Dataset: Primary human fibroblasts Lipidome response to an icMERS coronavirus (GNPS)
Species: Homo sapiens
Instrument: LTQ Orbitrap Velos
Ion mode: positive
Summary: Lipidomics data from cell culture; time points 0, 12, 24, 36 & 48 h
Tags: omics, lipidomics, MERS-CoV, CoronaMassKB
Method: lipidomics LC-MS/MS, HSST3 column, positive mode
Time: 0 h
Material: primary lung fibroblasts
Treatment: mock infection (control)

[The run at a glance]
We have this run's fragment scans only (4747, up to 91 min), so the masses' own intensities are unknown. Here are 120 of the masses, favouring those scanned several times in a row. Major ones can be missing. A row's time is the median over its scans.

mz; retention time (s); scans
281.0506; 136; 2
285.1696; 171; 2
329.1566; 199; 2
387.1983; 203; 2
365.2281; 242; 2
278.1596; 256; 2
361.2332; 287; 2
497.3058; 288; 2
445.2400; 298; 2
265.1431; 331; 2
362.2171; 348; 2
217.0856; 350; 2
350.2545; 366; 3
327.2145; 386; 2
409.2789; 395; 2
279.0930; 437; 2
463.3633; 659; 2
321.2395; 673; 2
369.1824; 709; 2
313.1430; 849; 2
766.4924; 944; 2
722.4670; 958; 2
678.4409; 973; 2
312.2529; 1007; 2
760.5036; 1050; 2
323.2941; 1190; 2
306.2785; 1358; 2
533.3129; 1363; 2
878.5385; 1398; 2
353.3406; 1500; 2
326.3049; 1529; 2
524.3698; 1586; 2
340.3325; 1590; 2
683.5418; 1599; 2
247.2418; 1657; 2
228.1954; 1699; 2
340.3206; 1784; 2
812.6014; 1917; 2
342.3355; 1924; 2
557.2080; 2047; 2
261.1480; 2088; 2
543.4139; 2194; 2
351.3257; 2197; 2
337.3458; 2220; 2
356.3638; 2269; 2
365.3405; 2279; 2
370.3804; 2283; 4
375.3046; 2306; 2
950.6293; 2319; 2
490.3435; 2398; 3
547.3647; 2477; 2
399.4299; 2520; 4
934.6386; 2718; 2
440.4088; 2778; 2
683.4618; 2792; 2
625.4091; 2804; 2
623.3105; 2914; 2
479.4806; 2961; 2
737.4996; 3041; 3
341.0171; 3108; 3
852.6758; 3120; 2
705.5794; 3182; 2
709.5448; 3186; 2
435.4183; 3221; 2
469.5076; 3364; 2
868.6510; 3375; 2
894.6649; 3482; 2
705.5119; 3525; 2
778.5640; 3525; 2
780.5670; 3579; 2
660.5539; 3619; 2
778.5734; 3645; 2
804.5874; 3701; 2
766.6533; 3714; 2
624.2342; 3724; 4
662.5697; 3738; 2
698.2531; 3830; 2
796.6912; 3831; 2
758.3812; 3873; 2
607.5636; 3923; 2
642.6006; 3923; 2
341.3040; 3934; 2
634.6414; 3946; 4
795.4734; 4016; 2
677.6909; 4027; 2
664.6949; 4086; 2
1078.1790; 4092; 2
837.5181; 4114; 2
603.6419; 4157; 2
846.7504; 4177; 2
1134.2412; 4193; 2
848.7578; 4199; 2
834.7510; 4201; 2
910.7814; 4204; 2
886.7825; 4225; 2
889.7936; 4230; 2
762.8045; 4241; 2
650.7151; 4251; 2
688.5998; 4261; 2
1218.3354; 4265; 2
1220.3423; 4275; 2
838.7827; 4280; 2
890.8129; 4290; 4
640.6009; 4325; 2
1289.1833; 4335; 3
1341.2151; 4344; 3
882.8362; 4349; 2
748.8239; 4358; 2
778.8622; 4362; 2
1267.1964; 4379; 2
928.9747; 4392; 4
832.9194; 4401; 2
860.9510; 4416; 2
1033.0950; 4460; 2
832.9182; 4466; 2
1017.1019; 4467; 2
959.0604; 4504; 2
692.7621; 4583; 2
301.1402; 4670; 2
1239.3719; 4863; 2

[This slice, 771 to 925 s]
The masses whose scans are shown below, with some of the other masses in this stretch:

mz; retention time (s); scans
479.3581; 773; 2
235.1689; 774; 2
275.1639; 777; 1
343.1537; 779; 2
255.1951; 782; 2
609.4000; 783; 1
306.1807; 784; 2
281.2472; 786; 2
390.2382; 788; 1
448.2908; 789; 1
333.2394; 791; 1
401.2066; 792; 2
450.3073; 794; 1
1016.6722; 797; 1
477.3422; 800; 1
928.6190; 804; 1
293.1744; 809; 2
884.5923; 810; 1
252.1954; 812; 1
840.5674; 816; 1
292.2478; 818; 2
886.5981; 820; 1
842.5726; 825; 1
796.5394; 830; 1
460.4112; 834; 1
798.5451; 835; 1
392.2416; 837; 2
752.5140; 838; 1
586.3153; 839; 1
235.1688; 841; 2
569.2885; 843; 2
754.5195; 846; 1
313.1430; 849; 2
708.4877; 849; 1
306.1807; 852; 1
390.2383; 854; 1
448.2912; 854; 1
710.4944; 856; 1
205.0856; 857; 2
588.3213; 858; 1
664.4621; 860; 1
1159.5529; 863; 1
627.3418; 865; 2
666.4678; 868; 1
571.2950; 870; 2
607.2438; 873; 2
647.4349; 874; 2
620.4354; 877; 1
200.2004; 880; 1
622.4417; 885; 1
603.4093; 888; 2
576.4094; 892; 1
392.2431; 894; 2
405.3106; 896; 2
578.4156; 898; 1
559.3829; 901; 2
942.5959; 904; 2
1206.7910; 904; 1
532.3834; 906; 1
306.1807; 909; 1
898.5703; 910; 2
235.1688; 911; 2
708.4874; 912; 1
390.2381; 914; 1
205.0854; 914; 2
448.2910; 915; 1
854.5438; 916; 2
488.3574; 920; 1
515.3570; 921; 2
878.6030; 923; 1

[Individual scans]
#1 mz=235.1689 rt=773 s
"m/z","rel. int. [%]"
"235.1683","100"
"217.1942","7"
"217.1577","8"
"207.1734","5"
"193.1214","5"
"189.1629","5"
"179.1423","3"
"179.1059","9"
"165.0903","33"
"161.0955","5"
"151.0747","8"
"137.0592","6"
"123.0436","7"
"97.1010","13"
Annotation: Likely formula C15H22O2 ([M+H]+, ion C15H23O2+).
Peak formulas, by exact mass:
235.1683: precursor
217.1577: C15H21O+
207.1734: C14H23O+
193.1214: C12H17O2+
189.1629: C14H21+
179.1423: C12H19O+
179.1059: C11H15O2+
165.0903: C10H13O2+
161.0955: C11H13O+
151.0747: C9H11O2+
137.0592: C8H9O2+
123.0436: C7H7O2+
97.1010: C7H13+

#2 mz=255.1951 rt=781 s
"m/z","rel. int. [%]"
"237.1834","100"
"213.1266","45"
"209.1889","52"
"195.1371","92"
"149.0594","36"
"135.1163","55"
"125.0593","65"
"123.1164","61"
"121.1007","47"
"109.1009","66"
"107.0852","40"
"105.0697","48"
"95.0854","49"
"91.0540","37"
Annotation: Ion formula C15H27O3+; adduct and structure open.
Peak formulas, by exact mass:
237.1834: C15H25O2+
209.1889: C14H25O+
195.1371: C12H19O2+
135.1163: C10H15+
125.0593: C7H9O2+
123.1164: C9H15+
121.1007: C9H13+
109.1009: C8H13+
107.0852: C8H11+
105.0697: C8H9+
95.0854: C7H11+
91.0540: C7H7+

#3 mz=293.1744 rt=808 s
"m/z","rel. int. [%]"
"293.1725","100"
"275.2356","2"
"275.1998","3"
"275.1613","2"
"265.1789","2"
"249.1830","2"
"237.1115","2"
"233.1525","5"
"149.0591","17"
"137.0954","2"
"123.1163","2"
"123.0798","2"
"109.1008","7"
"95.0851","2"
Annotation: Ion formula C17H25O4+; adduct and structure open.
Peak formulas, by exact mass:
293.1725: precursor
275.1613: C17H23O3+
265.1789: C16H25O3+
249.1830: C16H25O2+
237.1115: C13H17O4+
233.1525: C15H21O2+
149.0591: C9H9O2+
137.0954: C9H13O+
123.1163: C9H15+
123.0798: C8H11O+
109.1008: C8H13+
95.0851: C7H11+

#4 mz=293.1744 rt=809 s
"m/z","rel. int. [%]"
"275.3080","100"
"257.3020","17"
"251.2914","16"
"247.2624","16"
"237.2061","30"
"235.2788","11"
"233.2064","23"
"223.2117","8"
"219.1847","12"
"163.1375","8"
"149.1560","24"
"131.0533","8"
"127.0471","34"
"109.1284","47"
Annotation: Tentative composition C17H25O4+. A better scan would help confirm this. Some main peaks are unassigned, so the spectrum may be mixed.

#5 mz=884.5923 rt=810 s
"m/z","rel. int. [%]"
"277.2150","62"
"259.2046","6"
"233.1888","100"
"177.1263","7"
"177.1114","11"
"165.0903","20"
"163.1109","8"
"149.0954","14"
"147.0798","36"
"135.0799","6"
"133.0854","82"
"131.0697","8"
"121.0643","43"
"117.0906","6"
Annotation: Likely formula C44H82O16 ([M+NH4]+, ion C44H86NO16+).
Peak formulas, by exact mass:
277.2150: C18H29O2+
259.2046: C18H27O+
233.1888: C16H25O+
177.1263: C12H17O+
177.1114: C8H17O4+
165.0903: C10H13O2+
163.1109: C11H15O+
149.0954: C10H13O+
147.0798: C10H11O+
135.0799: C9H11O+
133.0854: C6H13O3+
131.0697: C6H11O3+
121.0643: C8H9O+
117.0906: C6H13O2+
Chance of each structure for C44H82O16 [M+NH4]+:
CC(C)(C)CC(C)(C)c1ccc(OCCOCCOCCOCCOCCOCCOCCOCCOCCOCCOCCOCCOCCOCCOCCO)cc1 0.24
CCCCCCCCc1ccc(OCCOCCOCCOCCOCCOCCOCCOCCOCCOCCOCCOCCOCCOCCOCCO)cc1 0.12
other 0.64

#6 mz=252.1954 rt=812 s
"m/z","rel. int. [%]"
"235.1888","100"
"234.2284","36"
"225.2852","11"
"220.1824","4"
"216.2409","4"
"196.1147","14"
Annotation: Tentative composition C15H26NO2+. Some main peaks are unassigned, so the spectrum may be mixed.

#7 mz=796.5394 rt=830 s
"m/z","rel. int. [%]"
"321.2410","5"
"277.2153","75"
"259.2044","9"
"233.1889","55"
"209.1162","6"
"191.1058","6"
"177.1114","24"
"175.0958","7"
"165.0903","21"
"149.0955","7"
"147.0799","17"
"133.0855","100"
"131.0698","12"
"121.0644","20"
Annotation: [M+NH4]+ of C40H74O14; a weak lead is Triton X-100.13, CC(C)(C)CC(C)(C)c1ccc(OCCOCCOCCOCCOCCOCCOCCOCCOCCOCCOCCOCCOCCO)cc1 or something close to it.
Peak formulas, by exact mass:
321.2410: C20H33O3+
277.2153: C18H29O2+
259.2044: C18H27O+
233.1889: C16H25O+
209.1162: C12H17O3+
191.1058: C12H15O2+
177.1114: C8H17O4+
175.0958: C8H15O4+
165.0903: C10H13O2+
149.0955: C10H13O+
147.0799: C10H11O+
133.0855: C6H13O3+
131.0698: C6H11O3+
121.0644: C8H9O+
Chance of each structure for C40H74O14 [M+NH4]+:
Triton X-100.13, CC(C)(C)CC(C)(C)c1ccc(OCCOCCOCCOCCOCCOCCOCCOCCOCCOCCOCCOCCOCCO)cc1 0.28
CCCCCCCCc1ccc(OCCOCCOCCOCCOCCOCCOCCOCCOCCOCCOCCOCCOCCO)cc1 0.13
other 0.59

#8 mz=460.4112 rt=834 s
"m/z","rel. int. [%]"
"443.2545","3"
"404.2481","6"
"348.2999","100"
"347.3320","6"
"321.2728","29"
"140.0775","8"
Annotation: Formula candidates: C30H54NO2+ 0.28. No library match.

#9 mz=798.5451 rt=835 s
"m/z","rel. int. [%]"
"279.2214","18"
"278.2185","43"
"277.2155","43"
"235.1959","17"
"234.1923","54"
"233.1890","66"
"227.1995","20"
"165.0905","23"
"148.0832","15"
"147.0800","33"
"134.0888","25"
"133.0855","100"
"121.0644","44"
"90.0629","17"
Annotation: Likely formula C40H74O14 ([M+NH4]+, ion C40H78NO14+). The selected precursor is its M+2 isotope peak.

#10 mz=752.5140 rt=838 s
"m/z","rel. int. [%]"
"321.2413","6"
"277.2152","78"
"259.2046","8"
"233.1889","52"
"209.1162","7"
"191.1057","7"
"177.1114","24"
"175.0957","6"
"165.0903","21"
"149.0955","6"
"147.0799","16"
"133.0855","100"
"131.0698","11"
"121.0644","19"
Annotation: [M+NH4]+ of C38H70O13; a weak lead is CC(C)(C)CC(C)(C)c1ccc(OCCOCCOCCOCCOCCOCCOCCOCCOCCOCCOCCOCCO)cc1 or something close to it.
Peak formulas, by exact mass:
321.2413: C20H33O3+
277.2152: C18H29O2+
259.2046: C18H27O+
233.1889: C16H25O+
209.1162: C12H17O3+
191.1057: C12H15O2+
177.1114: C8H17O4+
175.0957: C8H15O4+
165.0903: C10H13O2+
149.0955: C10H13O+
147.0799: C10H11O+
133.0855: C6H13O3+
131.0698: C6H11O3+
121.0644: C8H9O+
Chance of each structure for C38H70O13 [M+NH4]+:
CC(C)(C)CC(C)(C)c1ccc(OCCOCCOCCOCCOCCOCCOCCOCCOCCOCCOCCOCCO)cc1 0.25
CCCCCCCCc1ccc(OCCOCCOCCOCCOCCOCCOCCOCCOCCOCCOCCOCCO)cc1 0.17
other 0.58

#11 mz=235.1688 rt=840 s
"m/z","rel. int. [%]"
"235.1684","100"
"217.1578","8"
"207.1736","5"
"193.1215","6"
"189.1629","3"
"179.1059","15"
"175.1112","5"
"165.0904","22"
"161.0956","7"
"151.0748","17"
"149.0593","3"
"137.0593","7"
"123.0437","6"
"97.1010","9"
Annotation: Ion formula C15H23O2+; adduct and structure open.
Peak formulas, by exact mass:
235.1684: precursor
217.1578: C15H21O+
207.1736: C14H23O+
193.1215: C12H17O2+
189.1629: C14H21+
179.1059: C11H15O2+
175.1112: C12H15O+
165.0904: C10H13O2+
161.0956: C11H13O+
151.0748: C9H11O2+
149.0593: C9H9O2+
137.0593: C8H9O2+
123.0437: C7H7O2+
97.1010: C7H13+

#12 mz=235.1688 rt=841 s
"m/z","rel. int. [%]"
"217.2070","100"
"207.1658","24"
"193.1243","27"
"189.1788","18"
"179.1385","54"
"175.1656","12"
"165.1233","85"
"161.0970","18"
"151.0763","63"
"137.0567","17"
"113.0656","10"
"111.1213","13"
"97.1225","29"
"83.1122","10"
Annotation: Tentative composition C15H23O2+. Some main peaks are unassigned, so the spectrum may be mixed.

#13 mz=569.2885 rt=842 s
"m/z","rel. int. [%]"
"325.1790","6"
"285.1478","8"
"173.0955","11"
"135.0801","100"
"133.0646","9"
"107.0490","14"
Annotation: [M+H]+ of C36H40O6; a weak lead is CC(C)(c1ccc(O)cc1)c1ccc(OCC(O)COc2ccc(C(C)(C)c3ccc(OCC4CO4)cc3)cc2)cc1 or something close to it.
Peak formulas, by exact mass:
325.1790: C21H25O3+
285.1478: C18H21O3+
173.0955: C12H13O+
135.0801: C9H11O+
133.0646: C9H9O+
107.0490: C7H7O+

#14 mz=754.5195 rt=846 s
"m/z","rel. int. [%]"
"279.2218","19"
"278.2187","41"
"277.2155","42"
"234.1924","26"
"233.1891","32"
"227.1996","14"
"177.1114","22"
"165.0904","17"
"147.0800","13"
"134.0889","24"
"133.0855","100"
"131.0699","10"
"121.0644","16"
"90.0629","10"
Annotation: Tentative composition C38H74NO13+. The selected precursor is its M+2 isotope peak.

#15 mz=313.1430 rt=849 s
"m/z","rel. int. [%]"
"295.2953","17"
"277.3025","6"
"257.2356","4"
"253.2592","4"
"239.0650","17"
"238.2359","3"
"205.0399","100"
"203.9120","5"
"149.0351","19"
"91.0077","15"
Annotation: Ion formula C19H21O4+; adduct and structure open. A better scan would help confirm this. Some main peaks are unassigned, so the spectrum may be mixed.

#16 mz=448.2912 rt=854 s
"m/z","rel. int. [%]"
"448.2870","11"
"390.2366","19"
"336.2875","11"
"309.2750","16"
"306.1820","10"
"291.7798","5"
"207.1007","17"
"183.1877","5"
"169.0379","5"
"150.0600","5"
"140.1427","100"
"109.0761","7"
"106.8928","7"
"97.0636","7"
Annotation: Low-mass fragments fit 140.1427 C9H18N+, 109.0761 C6H9N2+. Formula: undetermined. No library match.

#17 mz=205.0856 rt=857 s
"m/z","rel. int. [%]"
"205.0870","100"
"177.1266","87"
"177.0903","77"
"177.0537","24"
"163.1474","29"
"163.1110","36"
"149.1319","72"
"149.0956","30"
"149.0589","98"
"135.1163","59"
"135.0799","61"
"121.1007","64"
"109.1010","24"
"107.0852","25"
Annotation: Tentative composition C12H13O3+.
Peak formulas, by exact mass:
205.0870: precursor
177.0903: C11H13O2+
177.0537: C10H9O3+
149.0956: C10H13O+
149.0589: C9H9O2+
135.0799: C9H11O+
121.1007: C9H13+
107.0852: C8H11+
Chance of each structure for C12H14O4 [M+H-H2O]+:
4-(4-ethoxyphenyl)-4-oxobutanoic acid, CCOc1ccc(C(=O)CCC(=O)O)cc1 0.17
other 0.83

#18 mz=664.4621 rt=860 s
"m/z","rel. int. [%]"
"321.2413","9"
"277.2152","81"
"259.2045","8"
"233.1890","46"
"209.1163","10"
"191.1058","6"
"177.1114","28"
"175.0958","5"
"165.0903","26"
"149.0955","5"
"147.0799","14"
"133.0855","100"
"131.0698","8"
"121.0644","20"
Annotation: [M+NH4]+ of C34H62O11; a weak lead is Oxtoxynol-10, CC(C)(C)CC(C)(C)c1ccc(OCCOCCOCCOCCOCCOCCOCCOCCOCCOCCO)cc1 or something close to it.
Peak formulas, by exact mass:
321.2413: C20H33O3+
277.2152: C18H29O2+
259.2045: C18H27O+
233.1890: C16H25O+
209.1163: C12H17O3+
191.1058: C12H15O2+
177.1114: C8H17O4+
175.0958: C8H15O4+
165.0903: C10H13O2+
149.0955: C10H13O+
147.0799: C10H11O+
133.0855: C6H13O3+
131.0698: C6H11O3+
121.0644: C8H9O+
Chance of each structure for C34H62O11 [M+NH4]+:
Oxtoxynol-10, CC(C)(C)CC(C)(C)c1ccc(OCCOCCOCCOCCOCCOCCOCCOCCOCCOCCO)cc1 0.29
CCCCCCCCc1ccc(OCCOCCOCCOCCOCCOCCOCCOCCOCCOCCO)cc1 0.09
CCCCCC(C)(C)c1ccc(OCCOCCOCCOCCOCCOCCOCCOCCOCCOCCO)cc1 0.03
other 0.59

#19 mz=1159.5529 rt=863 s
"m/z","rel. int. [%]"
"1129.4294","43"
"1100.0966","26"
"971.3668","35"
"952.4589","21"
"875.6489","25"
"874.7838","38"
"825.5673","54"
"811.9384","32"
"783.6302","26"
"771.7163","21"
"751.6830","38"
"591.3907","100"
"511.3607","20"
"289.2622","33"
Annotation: Tentative composition C72H80NaO12+. Another ion of the same compound would help confirm this.

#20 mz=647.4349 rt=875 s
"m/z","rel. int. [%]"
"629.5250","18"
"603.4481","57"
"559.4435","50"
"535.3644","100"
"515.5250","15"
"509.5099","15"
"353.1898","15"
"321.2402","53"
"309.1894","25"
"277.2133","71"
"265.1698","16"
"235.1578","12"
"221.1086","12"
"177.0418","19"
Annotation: Likely formula C34H62O11 ([M+H]+, ion C34H63O11+). A better scan would help confirm this.
Peak formulas, by exact mass:
603.4481: C33H63O9+
535.3644: C31H51O7+
353.1898: C26H25O+
321.2402: C20H33O3+
309.1894: C14H29O7+
277.2133: C18H29O2+
Chance of each structure for C34H62O11 [M+H]+:
Oxtoxynol-10, CC(C)(C)CC(C)(C)c1ccc(OCCOCCOCCOCCOCCOCCOCCOCCOCCOCCO)cc1 0.37
CCCCCCCCc1ccc(OCCOCCOCCOCCOCCOCCOCCOCCOCCOCCO)cc1 0.08
CC(C)(C)CC(C)(C)c1ccccc1OCCOCCOCCOCCOCCOCCOCCOCCOCCOCCO 0.03
other 0.52

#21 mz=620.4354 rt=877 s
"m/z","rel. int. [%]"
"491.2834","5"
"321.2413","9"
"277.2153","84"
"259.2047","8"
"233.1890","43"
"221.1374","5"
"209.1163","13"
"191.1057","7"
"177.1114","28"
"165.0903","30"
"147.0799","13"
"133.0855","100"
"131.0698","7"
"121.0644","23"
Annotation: [M+NH4]+ of C32H58O10; a weak lead is CCCCCCCCc1ccc(OCCOCCOCCOCCOCCOCCOCCOCCOCCO)cc1 or something close to it.
Peak formulas, by exact mass:
491.2834: C24H43O10+
321.2413: C20H33O3+
277.2153: C18H29O2+
259.2047: C18H27O+
233.1890: C16H25O+
221.1374: C10H21O5+
209.1163: C12H17O3+
191.1057: C12H15O2+
177.1114: C8H17O4+
165.0903: C10H13O2+
147.0799: C10H11O+
133.0855: C6H13O3+
131.0698: C6H11O3+
121.0644: C8H9O+

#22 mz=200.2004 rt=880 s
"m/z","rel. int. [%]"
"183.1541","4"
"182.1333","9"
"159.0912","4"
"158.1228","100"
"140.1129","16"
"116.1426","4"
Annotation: Tentative composition C12H26NO+. Some main peaks are unassigned, so the spectrum may be mixed.

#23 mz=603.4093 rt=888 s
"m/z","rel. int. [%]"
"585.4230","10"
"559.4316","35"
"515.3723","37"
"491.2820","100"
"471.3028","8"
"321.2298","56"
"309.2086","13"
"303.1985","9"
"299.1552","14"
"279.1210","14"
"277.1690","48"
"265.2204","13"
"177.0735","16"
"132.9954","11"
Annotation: Tentative composition C32H59O10+. A better scan would help confirm this.

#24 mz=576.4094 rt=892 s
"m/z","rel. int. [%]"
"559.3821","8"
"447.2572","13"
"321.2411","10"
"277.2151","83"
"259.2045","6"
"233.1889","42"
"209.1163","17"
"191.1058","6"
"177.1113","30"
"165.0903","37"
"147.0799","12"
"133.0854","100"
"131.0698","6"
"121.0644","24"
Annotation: [M+NH4]+ of C30H54O9; a weak lead is Anapoe-X-114, CC(C)(C)CC(C)(C)c1ccc(OCCOCCOCCOCCOCCOCCOCCOCCO)cc1 or something close to it. Class: Benzene and substituted derivatives.
Peak formulas, by exact mass:
559.3821: C30H55O9+
447.2572: C22H39O9+
277.2151: C18H29O2+
259.2045: C18H27O+
233.1889: C16H25O+
209.1163: C12H17O3+
191.1058: C12H15O2+
177.1113: C8H17O4+
165.0903: C10H13O2+
147.0799: C10H11O+
133.0854: C6H13O3+
131.0698: C6H11O3+
121.0644: C8H9O+
Chance of each structure for C30H54O9 [M+NH4]+:
Anapoe-X-114, CC(C)(C)CC(C)(C)c1ccc(OCCOCCOCCOCCOCCOCCOCCOCCO)cc1 0.36
other 0.64

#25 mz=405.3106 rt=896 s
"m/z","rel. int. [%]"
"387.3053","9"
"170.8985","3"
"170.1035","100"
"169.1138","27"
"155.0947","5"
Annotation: Formula candidates: C24H41N2O3+ 0.26. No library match.

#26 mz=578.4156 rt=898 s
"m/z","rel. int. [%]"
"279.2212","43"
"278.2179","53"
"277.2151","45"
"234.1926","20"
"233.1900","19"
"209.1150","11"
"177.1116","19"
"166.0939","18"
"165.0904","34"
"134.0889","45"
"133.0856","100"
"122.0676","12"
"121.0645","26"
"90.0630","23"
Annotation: Formula: undetermined. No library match.

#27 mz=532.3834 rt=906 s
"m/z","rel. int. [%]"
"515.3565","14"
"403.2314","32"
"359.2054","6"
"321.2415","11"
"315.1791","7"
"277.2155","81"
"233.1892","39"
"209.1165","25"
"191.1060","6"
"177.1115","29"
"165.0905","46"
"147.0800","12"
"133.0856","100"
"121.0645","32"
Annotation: [M+NH4]+ of C28H50O8; a weak lead is CC(C)(C)CC(C)(C)c1ccc(OCCOCCOCCOCCOCCOCCOCCO)cc1 or something close to it.
Peak formulas, by exact mass:
515.3565: C28H51O8+
403.2314: C20H35O8+
359.2054: C18H31O7+
315.1791: C16H27O6+
277.2155: C18H29O2+
233.1892: C16H25O+
209.1165: C12H17O3+
191.1060: C12H15O2+
165.0905: C10H13O2+
147.0800: C10H11O+
121.0645: C8H9O+
Chance of each structure for C28H50O8 [M+NH4]+:
CC(C)(C)CC(C)(C)c1ccc(OCCOCCOCCOCCOCCOCCOCCO)cc1 0.43
other 0.57

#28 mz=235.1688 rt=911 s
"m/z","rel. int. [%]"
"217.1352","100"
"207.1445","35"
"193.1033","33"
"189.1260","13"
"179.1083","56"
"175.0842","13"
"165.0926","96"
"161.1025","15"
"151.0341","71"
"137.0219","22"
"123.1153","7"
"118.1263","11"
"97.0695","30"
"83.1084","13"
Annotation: Ion formula C15H23O2+; adduct and structure open. A better scan would help confirm this. Some main peaks are unassigned, so the spectrum may be mixed.

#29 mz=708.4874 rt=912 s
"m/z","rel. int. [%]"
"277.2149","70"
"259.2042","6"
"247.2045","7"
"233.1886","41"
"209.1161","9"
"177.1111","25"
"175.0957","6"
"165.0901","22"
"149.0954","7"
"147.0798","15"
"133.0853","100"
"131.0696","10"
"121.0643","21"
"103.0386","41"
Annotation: Likely formula C36H66O12 ([M+NH4]+, ion C36H70NO12+).
Peak formulas, by exact mass:
277.2149: C18H29O2+
259.2042: C18H27O+
247.2045: C17H27O+
233.1886: C16H25O+
209.1161: C12H17O3+
177.1111: C8H17O4+
175.0957: C8H15O4+
165.0901: C10H13O2+
149.0954: C10H13O+
147.0798: C10H11O+
133.0853: C6H13O3+
131.0696: C6H11O3+
121.0643: C8H9O+
103.0386: C4H7O3+
Chance of each structure for C36H66O12 [M+NH4]+:
Octoxynol-11, CC(C)(C)CC(C)(C)c1ccc(OCCOCCOCCOCCOCCOCCOCCOCCOCCOCCOCCO)cc1 0.27
CCCCCCCCc1ccc(OCCOCCOCCOCCOCCOCCOCCOCCOCCOCCOCCO)cc1 0.20
other 0.53

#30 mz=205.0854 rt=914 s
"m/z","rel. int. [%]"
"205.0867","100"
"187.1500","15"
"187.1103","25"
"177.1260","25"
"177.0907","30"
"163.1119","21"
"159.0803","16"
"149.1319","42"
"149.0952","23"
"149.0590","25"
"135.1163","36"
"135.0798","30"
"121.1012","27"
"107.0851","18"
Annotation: Tentative composition C12H13O3+.

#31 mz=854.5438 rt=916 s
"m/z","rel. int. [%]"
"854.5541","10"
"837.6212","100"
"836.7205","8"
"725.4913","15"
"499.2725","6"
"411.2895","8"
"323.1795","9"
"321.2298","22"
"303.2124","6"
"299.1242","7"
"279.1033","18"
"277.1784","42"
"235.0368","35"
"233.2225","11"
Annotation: Ion formula C42H80NO16+; adduct and structure open. A better scan would help confirm this.
Peak formulas, by exact mass:
854.5541: precursor
499.2725: C22H43O12+
411.2895: C27H39O3+
323.1795: C25H23+
321.2298: C19H31NO3+•
279.1033: C21H13N+•
277.1784: C17H25O3+

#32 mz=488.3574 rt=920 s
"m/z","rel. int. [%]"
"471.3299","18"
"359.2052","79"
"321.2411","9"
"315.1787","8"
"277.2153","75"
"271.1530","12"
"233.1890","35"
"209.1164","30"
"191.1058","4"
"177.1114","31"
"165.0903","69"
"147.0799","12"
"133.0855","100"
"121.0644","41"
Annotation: [M+NH4]+ of C26H46O7; a weak lead is CC(C)(C)CC(C)(C)c1ccc(OCCOCCOCCOCCOCCOCCO)cc1 or something close to it.
Peak formulas, by exact mass:
471.3299: C26H47O7+
359.2052: C18H31O7+
315.1787: C16H27O6+
271.1530: C14H23O5+
233.1890: C16H25O+
209.1164: C12H17O3+
191.1058: C12H15O2+
165.0903: C10H13O2+
147.0799: C10H11O+
121.0644: C8H9O+
Chance of each structure for C26H46O7 [M+NH4]+:
CC(C)(C)CC(C)(C)c1ccc(OCCOCCOCCOCCOCCOCCO)cc1 0.42
other 0.58

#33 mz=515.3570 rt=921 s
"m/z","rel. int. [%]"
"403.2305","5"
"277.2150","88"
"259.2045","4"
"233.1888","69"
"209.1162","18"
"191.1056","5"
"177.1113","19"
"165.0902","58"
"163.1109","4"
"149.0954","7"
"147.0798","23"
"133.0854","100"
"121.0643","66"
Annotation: [M+H]+ of C28H50O8; a weak lead is CC(C)(C)CC(C)(C)c1ccc(OCCOCCOCCOCCOCCOCCOCCO)cc1 or something close to it.
Peak formulas, by exact mass:
403.2305: C20H35O8+
277.2150: C18H29O2+
259.2045: C18H27O+
233.1888: C16H25O+
209.1162: C12H17O3+
191.1056: C12H15O2+
165.0902: C10H13O2+
149.0954: C10H13O+
147.0798: C10H11O+
121.0643: C8H9O+
Chance of each structure for C28H50O8 [M+H]+:
CC(C)(C)CC(C)(C)c1ccc(OCCOCCOCCOCCOCCOCCOCCO)cc1 0.39
CCCCCCCCc1ccc(OCCOCCOCCOCCOCCOCCOCCO)cc1 0.03
other 0.58

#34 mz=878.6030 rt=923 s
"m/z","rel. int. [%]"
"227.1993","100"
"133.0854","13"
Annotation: Likely CCCCCCCCCCCC(=O)OCCOCCOCCOCCOCCOCCOCCOCCOCCOCCOCCOCCOCCOCCOCCO or a close isomer (C42H84O17, [M+NH4]+).
Peak formulas, by exact mass:
227.1993: C14H27O2+
133.0854: C6H13O3+

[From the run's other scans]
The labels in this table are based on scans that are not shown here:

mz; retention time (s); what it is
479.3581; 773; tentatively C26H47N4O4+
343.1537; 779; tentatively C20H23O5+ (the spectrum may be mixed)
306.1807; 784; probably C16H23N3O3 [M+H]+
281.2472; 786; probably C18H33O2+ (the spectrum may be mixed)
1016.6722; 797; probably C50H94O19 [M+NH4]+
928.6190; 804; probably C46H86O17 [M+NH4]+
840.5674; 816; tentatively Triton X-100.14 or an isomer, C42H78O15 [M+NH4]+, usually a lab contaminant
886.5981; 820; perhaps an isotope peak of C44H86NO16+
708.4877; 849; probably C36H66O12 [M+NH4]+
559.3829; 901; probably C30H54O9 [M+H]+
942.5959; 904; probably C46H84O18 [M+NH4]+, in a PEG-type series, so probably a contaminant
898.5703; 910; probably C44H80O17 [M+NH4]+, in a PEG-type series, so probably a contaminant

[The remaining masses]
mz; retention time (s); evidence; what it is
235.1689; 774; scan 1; probably C15H22O2 [M+H]+
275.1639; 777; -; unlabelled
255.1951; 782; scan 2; C15H27O3+
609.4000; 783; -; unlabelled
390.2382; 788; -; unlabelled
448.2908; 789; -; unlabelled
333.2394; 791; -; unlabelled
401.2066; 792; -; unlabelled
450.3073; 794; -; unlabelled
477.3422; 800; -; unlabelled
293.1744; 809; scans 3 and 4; C17H25O4+
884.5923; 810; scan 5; probably C44H82O16 [M+NH4]+
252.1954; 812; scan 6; tentatively C15H26NO2+ (the spectrum may be mixed)
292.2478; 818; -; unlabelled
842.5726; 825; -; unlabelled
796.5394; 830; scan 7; tentatively Triton X-100.13 or an isomer, C40H74O14 [M+NH4]+, usually a lab contaminant
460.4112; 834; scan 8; unlabelled
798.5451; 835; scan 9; perhaps an isotope peak of C40H78NO14+
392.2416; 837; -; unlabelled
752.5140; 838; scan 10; tentatively CC(C)(C)CC(C)(C)c1ccc(OCCOCCOCCOCCOCCOCCOCCOCCOCCOCCOCCOCCO)cc1 or an isomer, C38H70O13 [M+NH4]+, usually a lab contaminant
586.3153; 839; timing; probably [M+NH4]+ of the molecule that gives 569.2885 (C36H40O6), usually a lab contaminant
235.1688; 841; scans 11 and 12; C15H23O2+
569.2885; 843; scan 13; tentatively CC(C)(c1ccc(O)cc1)c1ccc(OCC(O)COc2ccc(C(C)(C)c3ccc(OCC4CO4)cc3)cc2)cc1 or an isomer, C36H40O6 [M+H]+, usually a lab contaminant
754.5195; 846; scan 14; perhaps an isotope peak of C38H74NO13+
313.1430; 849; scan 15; probably C19H21O4+ (the spectrum may be mixed)
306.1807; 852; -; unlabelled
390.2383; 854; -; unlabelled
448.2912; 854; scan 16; unlabelled
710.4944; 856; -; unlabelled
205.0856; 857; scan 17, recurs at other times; tentatively C12H13O3+ (perhaps background, or a peak's tail)
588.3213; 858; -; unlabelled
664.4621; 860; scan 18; tentatively Oxtoxynol-10 or an isomer, C34H62O11 [M+NH4]+, usually a lab contaminant
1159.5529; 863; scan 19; tentatively C72H80NaO12+
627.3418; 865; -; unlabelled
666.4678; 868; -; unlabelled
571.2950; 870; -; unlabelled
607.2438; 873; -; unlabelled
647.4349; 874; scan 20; probably C34H62O11 [M+H]+
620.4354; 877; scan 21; tentatively CCCCCCCCc1ccc(OCCOCCOCCOCCOCCOCCOCCOCCOCCO)cc1 or an isomer, C32H58O10 [M+NH4]+, usually a lab contaminant
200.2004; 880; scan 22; tentatively C12H26NO+ (the spectrum may be mixed)
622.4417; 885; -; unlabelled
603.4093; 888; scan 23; tentatively C32H59O10+
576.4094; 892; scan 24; tentatively Anapoe-X-114 or an isomer, C30H54O9 [M+NH4]+, usually a lab contaminant
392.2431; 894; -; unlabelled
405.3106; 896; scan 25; unlabelled
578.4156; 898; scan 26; unlabelled
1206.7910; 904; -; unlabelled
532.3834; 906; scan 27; tentatively CC(C)(C)CC(C)(C)c1ccc(OCCOCCOCCOCCOCCOCCOCCO)cc1 or an isomer, C28H50O8 [M+NH4]+, usually a lab contaminant
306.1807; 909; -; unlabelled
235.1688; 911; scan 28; probably C15H23O2+ (the spectrum may be mixed)
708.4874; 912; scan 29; probably C36H66O12 [M+NH4]+
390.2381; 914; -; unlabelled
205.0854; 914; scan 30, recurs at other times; tentatively C12H13O3+ (perhaps background, or a peak's tail)
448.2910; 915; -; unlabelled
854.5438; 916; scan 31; probably C42H80NO16+, in a PEG-type series, so probably a contaminant
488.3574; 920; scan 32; tentatively CC(C)(C)CC(C)(C)c1ccc(OCCOCCOCCOCCOCCOCCO)cc1 or an isomer, C26H46O7 [M+NH4]+, usually a lab contaminant
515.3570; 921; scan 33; tentatively CC(C)(C)CC(C)(C)c1ccc(OCCOCCOCCOCCOCCOCCOCCO)cc1 or an isomer, C28H50O8 [M+H]+, usually a lab contaminant
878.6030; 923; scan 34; likely CCCCCCCCCCCC(=O)OCCOCCOCCOCCOCCOCCOCCOCCOCCOCCOCCOCCOCCOCCOCCO or an isomer, C42H84O17 [M+NH4]+, usually a lab contaminant

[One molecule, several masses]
- At 843 s, 2 masses probably come from one molecule, tentatively CC(C)(c1ccc(O)cc1)c1ccc(OCC(O)COc2ccc(C(C)(C)c3ccc(OCC4CO4)cc3)cc2)cc1 or an isomer (C36H40O6), usually a lab contaminant: 569.2885 [M+H]+ and 586.3153 [M+NH4]+.